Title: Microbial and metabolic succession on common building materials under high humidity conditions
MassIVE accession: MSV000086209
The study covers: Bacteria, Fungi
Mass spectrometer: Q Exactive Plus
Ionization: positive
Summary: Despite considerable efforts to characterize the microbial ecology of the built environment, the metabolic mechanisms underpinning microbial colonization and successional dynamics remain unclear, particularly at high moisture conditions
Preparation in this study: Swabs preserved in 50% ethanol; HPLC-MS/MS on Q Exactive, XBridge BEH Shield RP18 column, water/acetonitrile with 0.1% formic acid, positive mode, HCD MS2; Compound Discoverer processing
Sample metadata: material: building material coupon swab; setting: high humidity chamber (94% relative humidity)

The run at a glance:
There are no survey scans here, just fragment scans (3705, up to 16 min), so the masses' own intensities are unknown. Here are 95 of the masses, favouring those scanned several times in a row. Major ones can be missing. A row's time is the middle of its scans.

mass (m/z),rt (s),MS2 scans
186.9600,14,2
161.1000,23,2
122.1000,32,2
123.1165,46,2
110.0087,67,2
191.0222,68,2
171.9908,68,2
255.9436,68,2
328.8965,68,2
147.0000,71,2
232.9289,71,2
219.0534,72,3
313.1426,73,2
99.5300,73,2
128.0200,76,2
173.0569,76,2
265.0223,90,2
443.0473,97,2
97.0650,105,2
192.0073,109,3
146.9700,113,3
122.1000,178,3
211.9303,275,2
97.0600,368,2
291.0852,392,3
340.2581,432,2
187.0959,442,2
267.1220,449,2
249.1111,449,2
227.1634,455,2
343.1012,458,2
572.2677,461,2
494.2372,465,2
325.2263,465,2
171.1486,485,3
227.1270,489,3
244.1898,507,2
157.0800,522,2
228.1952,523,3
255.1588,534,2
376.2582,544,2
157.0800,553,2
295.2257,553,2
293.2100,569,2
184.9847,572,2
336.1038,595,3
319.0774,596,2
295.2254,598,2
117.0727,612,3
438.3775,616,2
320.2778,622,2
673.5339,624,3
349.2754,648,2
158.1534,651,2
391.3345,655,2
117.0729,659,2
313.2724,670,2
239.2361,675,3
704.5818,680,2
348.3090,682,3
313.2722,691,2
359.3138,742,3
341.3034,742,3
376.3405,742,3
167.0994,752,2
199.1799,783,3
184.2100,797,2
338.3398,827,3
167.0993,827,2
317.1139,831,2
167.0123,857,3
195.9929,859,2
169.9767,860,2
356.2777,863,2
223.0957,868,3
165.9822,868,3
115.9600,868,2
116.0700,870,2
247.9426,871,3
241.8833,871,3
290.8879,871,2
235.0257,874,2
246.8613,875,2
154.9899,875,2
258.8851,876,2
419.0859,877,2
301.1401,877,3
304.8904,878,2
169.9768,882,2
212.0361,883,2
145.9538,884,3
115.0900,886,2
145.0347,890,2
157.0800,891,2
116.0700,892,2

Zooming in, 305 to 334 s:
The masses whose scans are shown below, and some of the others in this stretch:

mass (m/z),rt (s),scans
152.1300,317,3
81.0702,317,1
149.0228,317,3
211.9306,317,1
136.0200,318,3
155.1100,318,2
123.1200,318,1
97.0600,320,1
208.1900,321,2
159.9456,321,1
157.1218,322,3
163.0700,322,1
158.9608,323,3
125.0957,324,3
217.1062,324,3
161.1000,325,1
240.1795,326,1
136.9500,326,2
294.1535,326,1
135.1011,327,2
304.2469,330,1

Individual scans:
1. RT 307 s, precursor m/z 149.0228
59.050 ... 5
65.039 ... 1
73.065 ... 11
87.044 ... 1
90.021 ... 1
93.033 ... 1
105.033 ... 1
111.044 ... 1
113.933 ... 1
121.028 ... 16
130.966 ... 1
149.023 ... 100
The ion is C8H5O3+. Confidence 1.00.
Fragment ions: 65.039: C5H5+ (loss of C3O3) | 93.033: C6H5O+ (loss of C2O2) | 121.028: C7H5O2+ (loss of CO) | 149.023: precursor

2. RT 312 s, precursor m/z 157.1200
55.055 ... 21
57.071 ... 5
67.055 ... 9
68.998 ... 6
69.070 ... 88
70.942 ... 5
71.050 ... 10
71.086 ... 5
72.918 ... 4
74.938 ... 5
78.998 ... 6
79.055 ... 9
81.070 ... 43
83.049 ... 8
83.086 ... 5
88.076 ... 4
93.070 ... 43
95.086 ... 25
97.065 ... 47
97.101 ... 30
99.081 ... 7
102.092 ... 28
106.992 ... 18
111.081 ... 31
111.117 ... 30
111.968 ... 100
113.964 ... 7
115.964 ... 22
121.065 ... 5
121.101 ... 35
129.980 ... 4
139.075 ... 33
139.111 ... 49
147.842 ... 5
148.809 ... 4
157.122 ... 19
The ion is C9H17O2+. Confidence 0.92.
Fragment ions: 55.055: C4H7+ (loss of C5H10O2) | 57.071: C4H9+ (loss of C5H8O2) | 67.055: C5H7+ (loss of C4H10O2) | 69.070: C5H9+ (loss of C4H8O2) | 71.050: C4H7O+ (loss of C5H10O) | 71.086: C5H11+ (loss of C4H6O2) | 79.055: C6H7+ | 81.070: C6H9+ (loss of C3H8O2) | 83.049: C5H7O+ (loss of C4H10O) | 83.086: C6H11+ (loss of C3H6O2) | 93.070: C7H9+ | 95.086: C7H11+ (loss of C2H6O2) | 97.065: C6H9O+ (loss of C3H8O) | 97.101: C7H13+ (loss of C2H4O2) | 99.081: C6H11O+ (loss of C3H6O) | 111.081: C7H11O+ (loss of C2H6O) | 111.117: C8H15+ (loss of CH2O2) | 121.101: C9H13+ (loss of 2 H2O) | 139.111: C9H15O+ (loss of H2O) | 157.122: precursor

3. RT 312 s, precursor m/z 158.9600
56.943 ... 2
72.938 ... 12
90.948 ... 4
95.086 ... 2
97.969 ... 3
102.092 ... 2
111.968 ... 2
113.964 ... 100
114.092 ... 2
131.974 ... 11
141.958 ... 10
Likely inorganic or metal-containing ion. Confidence 0.80.

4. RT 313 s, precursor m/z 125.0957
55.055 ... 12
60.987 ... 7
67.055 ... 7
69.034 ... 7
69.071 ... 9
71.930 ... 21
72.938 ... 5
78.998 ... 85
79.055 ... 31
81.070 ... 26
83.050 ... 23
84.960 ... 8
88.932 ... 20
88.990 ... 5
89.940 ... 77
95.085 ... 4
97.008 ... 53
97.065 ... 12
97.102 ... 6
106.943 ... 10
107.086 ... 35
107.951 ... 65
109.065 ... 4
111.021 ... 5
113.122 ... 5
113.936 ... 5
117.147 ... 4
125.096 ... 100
The ion is C8H13O+. A better scan would help confirm this. Much of the strong signal is not assigned to this ion.

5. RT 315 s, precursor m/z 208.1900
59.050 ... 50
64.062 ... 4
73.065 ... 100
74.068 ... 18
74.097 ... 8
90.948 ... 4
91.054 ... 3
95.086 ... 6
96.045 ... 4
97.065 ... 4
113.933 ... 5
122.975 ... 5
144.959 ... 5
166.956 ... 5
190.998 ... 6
Likely formula C10H22O3 ([M+NH4]+, ion C10H26NO3+). Confidence 0.89. Class: Organooxygen compounds.
Fragment ions: 59.050: C3H7O+ | 73.065: C4H9O+ | 95.086: C7H11+

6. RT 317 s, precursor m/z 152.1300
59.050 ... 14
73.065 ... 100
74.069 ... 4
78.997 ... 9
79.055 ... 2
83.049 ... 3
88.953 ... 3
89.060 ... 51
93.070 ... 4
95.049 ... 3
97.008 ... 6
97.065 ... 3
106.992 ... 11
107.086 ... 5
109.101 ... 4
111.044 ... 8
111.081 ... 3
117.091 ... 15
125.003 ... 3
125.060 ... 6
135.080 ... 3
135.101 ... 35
No confident formula. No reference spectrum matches.

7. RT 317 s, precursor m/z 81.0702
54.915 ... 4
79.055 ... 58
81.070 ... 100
The ion is C6H9+. A better scan would help confirm this.

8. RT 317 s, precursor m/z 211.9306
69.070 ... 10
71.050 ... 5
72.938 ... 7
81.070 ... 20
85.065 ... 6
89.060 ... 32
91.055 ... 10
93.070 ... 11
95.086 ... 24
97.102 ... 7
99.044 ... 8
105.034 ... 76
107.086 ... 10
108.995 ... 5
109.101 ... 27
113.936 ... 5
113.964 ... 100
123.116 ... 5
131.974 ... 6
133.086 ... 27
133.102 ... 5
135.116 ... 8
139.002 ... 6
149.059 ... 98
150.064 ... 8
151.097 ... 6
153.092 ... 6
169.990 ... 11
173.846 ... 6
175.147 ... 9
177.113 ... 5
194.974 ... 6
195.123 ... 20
No confident formula. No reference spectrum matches.

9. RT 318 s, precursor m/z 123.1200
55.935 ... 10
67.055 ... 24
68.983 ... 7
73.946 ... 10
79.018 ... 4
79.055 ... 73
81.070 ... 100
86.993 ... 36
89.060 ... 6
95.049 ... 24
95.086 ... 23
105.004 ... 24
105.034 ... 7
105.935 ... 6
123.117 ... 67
No confident formula. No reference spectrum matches.

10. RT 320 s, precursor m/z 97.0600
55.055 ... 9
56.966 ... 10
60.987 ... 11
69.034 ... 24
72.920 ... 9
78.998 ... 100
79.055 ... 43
No confident formula. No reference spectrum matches.

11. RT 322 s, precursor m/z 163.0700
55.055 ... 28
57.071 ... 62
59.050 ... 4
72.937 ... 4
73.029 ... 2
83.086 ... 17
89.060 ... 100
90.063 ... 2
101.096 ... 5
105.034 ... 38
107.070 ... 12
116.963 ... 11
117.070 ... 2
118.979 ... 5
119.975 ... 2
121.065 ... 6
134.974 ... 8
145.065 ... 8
Fragments with one fitting formula: 107.070 C4H11O3+, 89.060 C4H9O2+. Possible markers: 89.060 (polyethylene glycol unit). No confident formula. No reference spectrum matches.

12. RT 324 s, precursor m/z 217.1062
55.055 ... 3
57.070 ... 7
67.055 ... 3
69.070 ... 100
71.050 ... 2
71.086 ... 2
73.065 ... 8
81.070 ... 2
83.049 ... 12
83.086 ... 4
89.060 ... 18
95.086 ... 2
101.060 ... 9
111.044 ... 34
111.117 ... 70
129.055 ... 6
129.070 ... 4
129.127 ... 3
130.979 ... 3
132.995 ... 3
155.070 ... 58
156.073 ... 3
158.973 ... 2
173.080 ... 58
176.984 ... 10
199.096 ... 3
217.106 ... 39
Likely formula C10H16O5 ([M+H]+, ion C10H17O5+). Confidence 0.88.
Fragment ions: 57.070: C4H9+ (loss of C6H8O5) | 69.070: C5H9+ (loss of C5H8O5) | 73.065: C4H9O+ (loss of C6H8O4) | 83.049: C5H7O+ (loss of C5H10O4) | 89.060: C4H9O2+ (loss of C6H8O3) | 101.060: C5H9O2+ (loss of C5H8O3) | 111.044: C6H7O2+ (loss of C4H10O3) | 111.117: C8H15+ (loss of C2H2O5) | 129.055: C6H9O3+ (loss of C4H8O2) | 155.070: C8H11O3+ (loss of C2H6O2) | 173.080: C8H13O4+ (loss of C2H4O) | 217.106: precursor

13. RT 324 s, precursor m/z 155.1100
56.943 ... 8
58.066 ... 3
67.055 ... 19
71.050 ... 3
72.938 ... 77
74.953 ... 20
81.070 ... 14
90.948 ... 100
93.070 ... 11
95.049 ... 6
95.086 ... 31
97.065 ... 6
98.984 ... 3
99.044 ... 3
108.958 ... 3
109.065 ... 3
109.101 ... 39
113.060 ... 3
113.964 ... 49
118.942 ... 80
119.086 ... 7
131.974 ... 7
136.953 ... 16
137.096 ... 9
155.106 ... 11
No confident formula. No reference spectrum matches.

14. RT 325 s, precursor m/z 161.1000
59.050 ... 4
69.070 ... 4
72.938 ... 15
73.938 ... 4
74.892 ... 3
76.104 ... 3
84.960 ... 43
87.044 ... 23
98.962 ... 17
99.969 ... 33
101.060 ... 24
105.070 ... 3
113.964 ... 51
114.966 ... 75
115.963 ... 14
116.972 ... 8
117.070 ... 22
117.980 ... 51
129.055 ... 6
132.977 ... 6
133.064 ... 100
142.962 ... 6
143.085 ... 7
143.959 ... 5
No confident formula. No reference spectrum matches.

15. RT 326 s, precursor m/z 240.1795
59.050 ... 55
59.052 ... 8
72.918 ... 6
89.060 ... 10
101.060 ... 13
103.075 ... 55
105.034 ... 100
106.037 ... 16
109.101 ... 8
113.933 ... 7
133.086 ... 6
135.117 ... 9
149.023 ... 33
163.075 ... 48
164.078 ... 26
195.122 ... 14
The ion is C10H26NO5+.

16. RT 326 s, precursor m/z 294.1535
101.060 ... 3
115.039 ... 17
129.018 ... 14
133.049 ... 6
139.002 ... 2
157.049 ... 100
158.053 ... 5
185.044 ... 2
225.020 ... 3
Likely Triethyl citrate, CCOC(=O)CC(O)(CC(=O)OCC)C(=O)OCC (C12H20O7, [M+NH4]+). Confidence 0.87.
Fragment ions: 115.039: C5H7O3+ (loss of C7H17NO4) | 129.018: C5H5O4+ | 133.049: C5H9O4+ (loss of C7H15NO3) | 157.049: C7H9O4+
Chance of each structure for C12H20O7 [M+NH4]+: Triethyl citrate, CCOC(=O)CC(O)(CC(=O)OCC)C(=O)OCC 0.87 | not listed 0.13

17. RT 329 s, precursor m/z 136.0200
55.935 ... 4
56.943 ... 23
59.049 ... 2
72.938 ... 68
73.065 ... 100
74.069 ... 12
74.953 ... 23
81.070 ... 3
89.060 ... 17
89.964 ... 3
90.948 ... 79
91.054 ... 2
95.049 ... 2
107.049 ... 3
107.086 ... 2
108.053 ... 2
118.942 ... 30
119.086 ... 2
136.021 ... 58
No confident formula. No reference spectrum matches.

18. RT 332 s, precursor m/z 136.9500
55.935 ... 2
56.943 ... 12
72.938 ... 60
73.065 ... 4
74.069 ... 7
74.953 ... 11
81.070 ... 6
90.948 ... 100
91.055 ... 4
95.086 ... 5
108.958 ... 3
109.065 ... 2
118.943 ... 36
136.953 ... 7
Likely inorganic or metal-containing ion. Confidence 0.80.

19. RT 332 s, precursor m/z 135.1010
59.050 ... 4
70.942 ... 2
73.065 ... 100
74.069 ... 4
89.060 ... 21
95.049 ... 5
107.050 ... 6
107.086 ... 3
Likely 2-(2-Ethoxyethoxy)ethanol, CCOCCOCCO (C6H14O3, [M+H]+). Confidence 0.80.
Fragment ions: 59.050: C3H7O+ (loss of C3H8O2) | 73.065: C4H9O+ from *CCOCC | 89.060: C4H9O2+ (loss of C2H6O)
Chance of each structure for C6H14O3 [M+H]+: 2-(2-Ethoxyethoxy)ethanol, CCOCCOCCO 0.80 | not listed 0.20

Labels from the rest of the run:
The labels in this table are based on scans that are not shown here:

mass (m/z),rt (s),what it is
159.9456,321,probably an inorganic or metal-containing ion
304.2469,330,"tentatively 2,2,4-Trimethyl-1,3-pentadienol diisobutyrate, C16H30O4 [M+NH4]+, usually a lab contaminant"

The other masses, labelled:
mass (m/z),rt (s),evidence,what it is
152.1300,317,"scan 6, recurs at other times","unknown (perhaps background, or a peak's tail)"
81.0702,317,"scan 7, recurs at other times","probably C6H9+ (perhaps background, or a peak's tail)"
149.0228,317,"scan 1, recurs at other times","C8H5O3+ (perhaps background, or a peak's tail)"
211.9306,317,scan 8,unknown
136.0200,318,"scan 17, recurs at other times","unknown (perhaps background, or a peak's tail)"
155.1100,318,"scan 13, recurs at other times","unknown (perhaps background, or a peak's tail)"
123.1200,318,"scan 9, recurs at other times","unknown (perhaps background, or a peak's tail)"
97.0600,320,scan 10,unknown
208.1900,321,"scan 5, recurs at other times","probably C10H22O3 [M+NH4]+ (perhaps background, or a peak's tail)"
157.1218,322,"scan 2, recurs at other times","C9H17O2+ (perhaps background, or a peak's tail)"
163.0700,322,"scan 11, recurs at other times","unknown (perhaps background, or a peak's tail)"
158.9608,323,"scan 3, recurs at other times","probably an inorganic or metal-containing ion (perhaps background, or a peak's tail)"
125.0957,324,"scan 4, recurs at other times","probably C8H13O+ (the spectrum may be mixed) (perhaps background, or a peak's tail)"
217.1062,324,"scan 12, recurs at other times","probably C10H16O5 [M+H]+ (perhaps background, or a peak's tail)"
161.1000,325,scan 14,unknown
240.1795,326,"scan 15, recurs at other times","probably C10H26NO5+ (perhaps background, or a peak's tail)"
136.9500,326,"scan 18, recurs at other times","probably an inorganic or metal-containing ion (perhaps background, or a peak's tail)"
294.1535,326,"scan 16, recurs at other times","likely Triethyl citrate, C12H20O7 [M+NH4]+, usually a lab contaminant (perhaps background, or a peak's tail)"
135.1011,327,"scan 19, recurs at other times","likely 2-(2-Ethoxyethoxy)ethanol, C6H14O3 [M+H]+, usually a lab contaminant (perhaps background, or a peak's tail)"